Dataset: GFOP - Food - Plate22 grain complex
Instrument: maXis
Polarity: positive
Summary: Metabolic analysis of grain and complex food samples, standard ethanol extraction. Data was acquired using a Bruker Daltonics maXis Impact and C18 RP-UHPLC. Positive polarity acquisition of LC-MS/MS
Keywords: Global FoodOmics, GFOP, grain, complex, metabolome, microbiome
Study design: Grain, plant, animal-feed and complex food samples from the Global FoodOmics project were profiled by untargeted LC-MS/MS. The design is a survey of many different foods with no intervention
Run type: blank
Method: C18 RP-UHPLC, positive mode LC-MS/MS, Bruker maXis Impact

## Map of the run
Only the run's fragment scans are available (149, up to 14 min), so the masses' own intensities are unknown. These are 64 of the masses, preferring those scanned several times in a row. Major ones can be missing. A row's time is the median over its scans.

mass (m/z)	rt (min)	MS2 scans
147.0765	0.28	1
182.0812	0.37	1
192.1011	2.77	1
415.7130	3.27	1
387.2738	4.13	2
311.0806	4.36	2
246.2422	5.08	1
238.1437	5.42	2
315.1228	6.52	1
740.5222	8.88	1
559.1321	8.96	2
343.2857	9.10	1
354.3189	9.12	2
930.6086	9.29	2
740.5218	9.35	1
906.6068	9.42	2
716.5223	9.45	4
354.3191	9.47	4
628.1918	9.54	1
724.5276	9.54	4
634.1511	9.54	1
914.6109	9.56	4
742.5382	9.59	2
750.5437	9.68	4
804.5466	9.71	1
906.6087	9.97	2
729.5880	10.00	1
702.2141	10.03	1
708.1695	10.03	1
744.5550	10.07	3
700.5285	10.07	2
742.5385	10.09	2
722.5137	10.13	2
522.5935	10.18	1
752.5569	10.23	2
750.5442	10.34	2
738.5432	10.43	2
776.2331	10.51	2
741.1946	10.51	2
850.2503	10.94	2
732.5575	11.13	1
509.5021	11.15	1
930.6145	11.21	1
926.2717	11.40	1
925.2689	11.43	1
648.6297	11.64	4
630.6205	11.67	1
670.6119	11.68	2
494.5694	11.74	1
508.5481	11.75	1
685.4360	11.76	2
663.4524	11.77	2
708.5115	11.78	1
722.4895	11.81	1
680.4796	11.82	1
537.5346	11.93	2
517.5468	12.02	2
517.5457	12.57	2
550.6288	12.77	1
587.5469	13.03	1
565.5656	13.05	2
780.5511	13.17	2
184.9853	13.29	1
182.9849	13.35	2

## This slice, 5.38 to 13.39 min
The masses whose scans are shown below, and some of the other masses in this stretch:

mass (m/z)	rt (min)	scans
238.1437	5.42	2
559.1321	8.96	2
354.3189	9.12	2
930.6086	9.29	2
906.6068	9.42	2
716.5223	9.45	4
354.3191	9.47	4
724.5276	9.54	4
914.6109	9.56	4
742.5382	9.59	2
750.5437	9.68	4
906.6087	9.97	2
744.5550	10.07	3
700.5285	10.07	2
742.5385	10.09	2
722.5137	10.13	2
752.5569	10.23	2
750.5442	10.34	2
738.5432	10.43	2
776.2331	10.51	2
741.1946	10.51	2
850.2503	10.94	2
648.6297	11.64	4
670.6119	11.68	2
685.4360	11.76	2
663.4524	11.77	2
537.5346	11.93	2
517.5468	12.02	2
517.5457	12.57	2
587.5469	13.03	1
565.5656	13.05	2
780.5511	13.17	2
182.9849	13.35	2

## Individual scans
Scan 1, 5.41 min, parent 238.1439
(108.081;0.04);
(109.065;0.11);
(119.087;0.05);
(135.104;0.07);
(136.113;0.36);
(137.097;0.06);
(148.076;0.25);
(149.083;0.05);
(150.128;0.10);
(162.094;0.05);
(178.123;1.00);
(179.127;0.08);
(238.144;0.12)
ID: C13H20NO3+; most likely C13H19NO3 as [M+H]+. No structure assigned.
Assigned peaks: 108.081 C7H10N+; 109.065 C7H9O+; 136.113 C9H14N+; 137.097 C9H13O+; 148.076 C9H10NO+ (loss of C4H10O2); 150.128 C10H16N+ (loss of C3H4O3); 178.123 C11H16NO+ (loss of C2H4O2); 238.144 C13H20NO3+ (precursor)

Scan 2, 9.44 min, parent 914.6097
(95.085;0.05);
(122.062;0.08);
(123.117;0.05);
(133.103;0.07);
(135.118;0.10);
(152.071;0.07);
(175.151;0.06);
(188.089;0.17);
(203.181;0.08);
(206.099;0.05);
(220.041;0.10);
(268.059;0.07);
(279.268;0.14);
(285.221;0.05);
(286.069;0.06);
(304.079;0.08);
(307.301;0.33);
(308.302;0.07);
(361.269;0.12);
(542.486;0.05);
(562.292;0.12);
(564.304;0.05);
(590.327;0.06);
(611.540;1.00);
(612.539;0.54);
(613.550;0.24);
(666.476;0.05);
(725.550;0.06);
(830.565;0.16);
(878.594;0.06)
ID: Tentative composition C49H89NO12P+.
Assigned peaks: 95.085 C7H11+; 123.117 C9H15+; 152.071 C8H10NO2+; 268.059 C8H15NO7P+; 279.268 C19H35O+; 285.221 C20H29O+; 286.069 C8H17NO8P+; 304.079 C8H19NO9P+; 307.301 C21H39O+; 562.292 C27H47O10P+•; 611.540 C41H71O3+; 725.550 C42H78O7P+; 830.565 C45H83O11P+•; 878.594 C49H85NO10P+ (loss of 2 H2O)

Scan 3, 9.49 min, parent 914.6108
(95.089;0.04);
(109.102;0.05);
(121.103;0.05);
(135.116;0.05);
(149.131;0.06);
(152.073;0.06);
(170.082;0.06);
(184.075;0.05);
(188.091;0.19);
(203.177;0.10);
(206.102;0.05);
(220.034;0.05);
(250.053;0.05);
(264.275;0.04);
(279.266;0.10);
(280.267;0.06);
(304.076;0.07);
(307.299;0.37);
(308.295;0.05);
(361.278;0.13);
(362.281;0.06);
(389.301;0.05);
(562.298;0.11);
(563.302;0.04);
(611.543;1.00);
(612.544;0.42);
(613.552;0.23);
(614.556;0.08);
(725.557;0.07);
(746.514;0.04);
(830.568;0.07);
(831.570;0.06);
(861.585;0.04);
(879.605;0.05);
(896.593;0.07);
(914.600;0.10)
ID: Tentative composition C49H89NO12P+.
Assigned peaks: 109.102 C8H13+; 188.091 C8H14NO4+; 206.102 C8H16NO5+; 307.299 C21H39O+; 308.295 C20H38NO+; 361.278 C26H35N+•; 362.281 C19H41NO3P+; 562.298 C23H49NO12P+; 611.543 C41H71O3+; 725.557 C42H77O9+; 830.568 C48H81NO8P+; 861.585 C46H86O12P+ (loss of C3H3N)

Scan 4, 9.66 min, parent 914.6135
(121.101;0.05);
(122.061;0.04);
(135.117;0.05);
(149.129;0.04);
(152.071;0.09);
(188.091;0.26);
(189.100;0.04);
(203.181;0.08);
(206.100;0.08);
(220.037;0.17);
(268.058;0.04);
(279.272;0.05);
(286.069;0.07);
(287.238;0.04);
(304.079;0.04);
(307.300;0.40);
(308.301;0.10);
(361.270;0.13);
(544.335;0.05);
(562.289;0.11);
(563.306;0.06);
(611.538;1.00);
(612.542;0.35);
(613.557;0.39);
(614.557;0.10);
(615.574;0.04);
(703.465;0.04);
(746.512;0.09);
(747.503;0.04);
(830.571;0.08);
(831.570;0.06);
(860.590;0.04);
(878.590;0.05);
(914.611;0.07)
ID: Tentative composition C49H89NO12P+.
Assigned peaks: 121.101 C9H13+; 122.061 C7H8NO+; 135.117 C10H15+; 152.071 C8H10NO2+; 188.091 C8H14NO4+; 220.037 C7H11NO5P+; 268.058 C8H15NO7P+; 286.069 C8H17NO8P+; 307.300 C21H39O+; 562.289 C27H47O10P+•; 611.538 C41H71O3+; 613.557 C41H73O3+; 830.571 C48H81NO8P+; 878.590 C49H85NO10P+ (loss of 2 H2O); 914.611 C49H89NO12P+ (precursor)

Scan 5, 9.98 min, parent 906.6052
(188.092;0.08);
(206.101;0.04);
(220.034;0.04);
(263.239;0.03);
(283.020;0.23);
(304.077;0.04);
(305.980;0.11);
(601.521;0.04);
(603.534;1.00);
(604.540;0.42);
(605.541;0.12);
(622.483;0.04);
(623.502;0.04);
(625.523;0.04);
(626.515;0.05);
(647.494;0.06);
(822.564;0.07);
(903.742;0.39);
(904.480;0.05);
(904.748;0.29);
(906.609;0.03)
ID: Tentatively CCCCCC=CCC=CCCCCCCCC(=O)OC(COC(=O)CCCCCCCCCCCCCCCCC)COP(=O)(O)OCCNCC1(O)OCC(O)C(O)C1O or a related isomer (C47H88NO13P, [M+H]+). This scan alone may not settle the call.
Structure candidates for C47H88NO13P [M+H]+, most likely first: CCCCCC=CCC=CCCCCCCCC(=O)OC(COC(=O)CCCCCCCCCCCCCCCCC)COP(=O)(O)OCCNCC1(O)OCC(O)C(O)C1O 23%; none of these 77%
Assigned peaks: 188.092 C8H14NO4+; 601.521 C39H69O4+; 603.534 C39H71O4+; 626.515 C33H73NO7P+; 822.564 C46H81NO9P+; 906.609 C47H89NO13P+ (precursor)

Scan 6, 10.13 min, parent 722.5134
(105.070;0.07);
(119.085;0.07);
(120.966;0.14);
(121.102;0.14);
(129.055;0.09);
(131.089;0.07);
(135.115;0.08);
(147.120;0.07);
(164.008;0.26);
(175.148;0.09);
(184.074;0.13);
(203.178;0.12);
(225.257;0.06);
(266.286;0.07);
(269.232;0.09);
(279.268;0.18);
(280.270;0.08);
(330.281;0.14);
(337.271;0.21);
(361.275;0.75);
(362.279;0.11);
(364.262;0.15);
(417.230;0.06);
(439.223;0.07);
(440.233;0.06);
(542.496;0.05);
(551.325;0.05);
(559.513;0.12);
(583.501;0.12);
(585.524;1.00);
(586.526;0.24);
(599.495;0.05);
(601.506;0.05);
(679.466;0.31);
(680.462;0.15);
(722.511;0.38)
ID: C39H74NNaO7P+; most likely C39H74NO7P as [M+Na]+. No structure assigned. Likely class: Glycerophospholipids.
Assigned peaks: 105.070 C8H9+; 119.085 C9H11+; 121.102 C9H13+; 129.055 C6H9O3+; 164.008 C2H8NNaO4P+; 175.148 C13H19+; 225.257 C16H33+; 279.268 C19H35O+; 330.281 C22H36NO+; 337.271 C19H38NaO3+; 361.275 C23H37O3+; 439.223 C21H37NaO6P+; 679.466 C37H69NaO7P+ (loss of C2H5N); 680.462 C36H68NNaO7P+ (loss of C3H6); 722.511 C39H74NNaO7P+ (precursor)

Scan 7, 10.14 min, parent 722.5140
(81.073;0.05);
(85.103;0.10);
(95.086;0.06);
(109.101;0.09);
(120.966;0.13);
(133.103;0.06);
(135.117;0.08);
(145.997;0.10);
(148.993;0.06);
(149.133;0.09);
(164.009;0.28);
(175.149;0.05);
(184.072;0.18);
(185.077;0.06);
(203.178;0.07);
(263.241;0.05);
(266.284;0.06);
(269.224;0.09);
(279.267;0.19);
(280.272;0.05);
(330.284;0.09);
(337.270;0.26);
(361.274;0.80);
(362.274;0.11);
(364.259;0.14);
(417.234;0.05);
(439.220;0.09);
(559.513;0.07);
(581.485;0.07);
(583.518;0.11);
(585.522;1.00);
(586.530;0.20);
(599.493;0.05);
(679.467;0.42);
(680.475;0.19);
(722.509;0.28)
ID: C39H74NNaO7P+; most likely C39H74NO7P as [M+Na]+. No structure assigned. Likely class: Glycerophospholipids.
Assigned peaks: 95.086 C7H11+; 109.101 C8H13+; 135.117 C10H15+; 145.997 C2H6NNaO3P+; 149.133 C11H17+; 164.009 C2H8NNaO4P+; 175.149 C13H19+; 266.284 C18H36N+; 337.270 C19H38NaO3+; 361.274 C23H37O3+; 439.220 C21H37NaO6P+; 585.522 C37H70NaO3+; 679.467 C37H69NaO7P+ (loss of C2H5N); 722.509 C39H74NNaO7P+ (precursor)

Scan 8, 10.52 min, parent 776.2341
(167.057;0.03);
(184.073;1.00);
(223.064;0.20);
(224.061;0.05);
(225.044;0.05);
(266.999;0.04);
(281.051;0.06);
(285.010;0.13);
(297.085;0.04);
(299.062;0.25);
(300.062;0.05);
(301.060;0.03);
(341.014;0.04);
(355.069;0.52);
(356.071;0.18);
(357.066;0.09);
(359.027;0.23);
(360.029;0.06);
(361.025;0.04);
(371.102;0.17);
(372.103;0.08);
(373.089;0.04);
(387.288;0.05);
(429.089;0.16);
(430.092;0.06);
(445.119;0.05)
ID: Reads as siloxane background ion.

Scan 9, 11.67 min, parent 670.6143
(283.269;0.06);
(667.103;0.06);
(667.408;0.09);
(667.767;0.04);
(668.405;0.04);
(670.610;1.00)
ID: Ion formula C42H81NNaO3+; adduct and structure open. This ion alone may not settle the call.

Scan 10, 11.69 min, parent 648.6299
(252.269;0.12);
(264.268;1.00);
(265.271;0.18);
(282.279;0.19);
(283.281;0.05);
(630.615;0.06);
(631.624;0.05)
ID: [M+H]+ of Cer 18:1;O2/24:1, C42H81NO3 (rule-based lipid annotation).
Assigned peaks: 252.269 C17H34N+; 264.268 C18H34N+; 282.279 C18H36NO+

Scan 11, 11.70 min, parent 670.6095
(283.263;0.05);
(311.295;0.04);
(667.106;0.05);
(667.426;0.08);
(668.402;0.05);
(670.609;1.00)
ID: Appears at about the same time as scan 10, and together they fit one molecule, C42H81NO3, as [M+H]+ there and [M+Na]+ here. So this ion is probably C42H81NNaO3+.

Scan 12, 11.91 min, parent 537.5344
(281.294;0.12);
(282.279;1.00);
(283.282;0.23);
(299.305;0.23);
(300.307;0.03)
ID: Tentatively N-[2-(hexadecanoylamino)ethyl]hexadecanamide, CCCCCCCCCCCCCCCC(=O)NCCNC(=O)CCCCCCCCCCCCCCC or a related isomer (C34H68N2O2, [M+H]+). Likely class: Fatty Acyls.
Assigned peaks: 281.294 C18H37N2+; 282.279 C18H36NO+; 299.305 C18H39N2O+

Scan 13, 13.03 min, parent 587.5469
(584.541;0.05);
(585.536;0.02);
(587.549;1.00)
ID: Ion formula C36H72N2NaO2+; adduct and structure open. This ion alone may not settle the call.

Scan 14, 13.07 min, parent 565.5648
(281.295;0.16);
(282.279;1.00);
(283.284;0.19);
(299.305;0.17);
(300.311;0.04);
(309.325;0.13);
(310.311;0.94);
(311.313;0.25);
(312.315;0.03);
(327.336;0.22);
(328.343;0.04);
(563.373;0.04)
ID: Likely N-[2-(hexadecanoylamino)ethyl]octadecanamide, CCCCCCCCCCCCCCCCCC(=O)NCCNC(=O)CCCCCCCCCCCCCCC or a close isomer (C36H72N2O2, [M+H]+). Likely class: Fatty Acyls.
Assigned peaks: 281.295 C18H37N2+; 282.279 C18H36NO+; 299.305 C18H39N2O+; 309.325 C20H41N2+; 310.311 C20H40NO+; 327.336 C20H43N2O+

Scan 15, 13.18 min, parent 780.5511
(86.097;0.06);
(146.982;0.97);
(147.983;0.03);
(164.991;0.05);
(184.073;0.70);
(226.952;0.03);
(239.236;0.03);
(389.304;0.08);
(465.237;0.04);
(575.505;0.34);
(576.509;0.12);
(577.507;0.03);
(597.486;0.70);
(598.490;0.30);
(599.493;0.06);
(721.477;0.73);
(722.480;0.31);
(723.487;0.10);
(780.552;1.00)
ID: Tentatively the lipid PC 34:2 (C42H80NO8P, [M+Na]+).
Assigned peaks: 86.097 C5H12N+; 146.982 C2H5NaO4P+; 465.237 C23H39NaO6P+; 575.505 C37H67O4+; 721.477 C39H71NaO8P+ (loss of C3H9N); 780.552 C42H80NNaO8P+ (precursor)

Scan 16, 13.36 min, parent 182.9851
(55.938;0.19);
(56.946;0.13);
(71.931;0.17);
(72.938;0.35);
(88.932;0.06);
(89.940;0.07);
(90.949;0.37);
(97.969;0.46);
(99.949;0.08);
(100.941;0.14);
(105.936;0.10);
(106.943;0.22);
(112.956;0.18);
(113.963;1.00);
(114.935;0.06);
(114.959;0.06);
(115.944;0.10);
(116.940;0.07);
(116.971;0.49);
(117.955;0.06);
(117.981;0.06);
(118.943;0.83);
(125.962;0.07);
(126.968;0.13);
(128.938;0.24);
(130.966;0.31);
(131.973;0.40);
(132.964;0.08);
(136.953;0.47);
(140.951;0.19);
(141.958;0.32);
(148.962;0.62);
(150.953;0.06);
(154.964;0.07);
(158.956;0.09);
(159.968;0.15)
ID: Reads as inorganic or metal-containing ion.

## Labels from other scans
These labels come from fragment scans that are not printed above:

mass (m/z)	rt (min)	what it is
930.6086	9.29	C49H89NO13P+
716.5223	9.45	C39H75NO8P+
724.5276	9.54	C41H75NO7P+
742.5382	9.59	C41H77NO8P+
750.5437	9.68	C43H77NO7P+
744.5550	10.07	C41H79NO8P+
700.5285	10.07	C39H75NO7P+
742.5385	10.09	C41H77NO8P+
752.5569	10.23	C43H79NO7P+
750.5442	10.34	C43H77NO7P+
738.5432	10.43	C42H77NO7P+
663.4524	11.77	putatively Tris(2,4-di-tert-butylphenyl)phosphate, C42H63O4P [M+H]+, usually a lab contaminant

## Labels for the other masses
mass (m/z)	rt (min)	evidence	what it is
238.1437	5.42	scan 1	probably C13H19NO3 [M+H]+
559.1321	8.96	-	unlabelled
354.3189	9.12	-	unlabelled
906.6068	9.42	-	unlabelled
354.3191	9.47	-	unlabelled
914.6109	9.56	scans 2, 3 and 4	tentatively C49H89NO12P+
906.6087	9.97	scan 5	tentatively CCCCCC=CCC=CCCCCCCCC(=O)OC(COC(=O)CCCCCCCCCCCCCCCCC)COP(=O)(O)OCCNCC1(O)OCC(O)C(O)C1O or an isomer, C47H88NO13P [M+H]+
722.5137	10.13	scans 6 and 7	probably C39H74NO7P [M+Na]+
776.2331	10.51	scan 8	probably a siloxane background ion
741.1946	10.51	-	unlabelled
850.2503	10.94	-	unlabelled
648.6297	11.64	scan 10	Cer 18:1;O2/24:1, C42H81NO3 [M+H]+
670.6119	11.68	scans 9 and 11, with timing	probably [M+Na]+ of the molecule that gives 648.6297 (Cer 18:1;O2/24:1)
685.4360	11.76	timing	probably [M+Na]+ of the molecule that gives 663.4524 (putatively Tris(2,4-di-tert-butylphenyl)phosphate), usually a lab contaminant
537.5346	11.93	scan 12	tentatively N-[2-(hexadecanoylamino)ethyl]hexadecanamide or an isomer, C34H68N2O2 [M+H]+, usually a lab contaminant
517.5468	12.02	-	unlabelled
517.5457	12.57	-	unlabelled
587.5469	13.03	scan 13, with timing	probably [M+Na]+ of the molecule that gives 565.5656 (likely N-[2-(hexadecanoylamino)ethyl]octadecanamide or an isomer), usually a lab contaminant
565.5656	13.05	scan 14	likely N-[2-(hexadecanoylamino)ethyl]octadecanamide or an isomer, C36H72N2O2 [M+H]+, usually a lab contaminant
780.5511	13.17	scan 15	tentatively PC 34:2, C42H80NO8P [M+Na]+
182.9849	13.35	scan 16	probably an inorganic or metal-containing ion

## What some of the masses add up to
- At 11.64 min, 2 masses probably come from one molecule, Cer 18:1;O2/24:1 (C42H81NO3): 648.6297 [M+H]+ and 670.6119 [M+Na]+.
- At 11.77 min, 2 masses probably come from one molecule, putatively Tris(2,4-di-tert-butylphenyl)phosphate (C42H63O4P), usually a lab contaminant: 663.4524 [M+H]+ and 685.4360 [M+Na]+.
- At 13.05 min, 2 masses probably come from one molecule, likely N-[2-(hexadecanoylamino)ethyl]octadecanamide or an isomer (C36H72N2O2), usually a lab contaminant: 565.5656 [M+H]+ and 587.5469 [M+Na]+.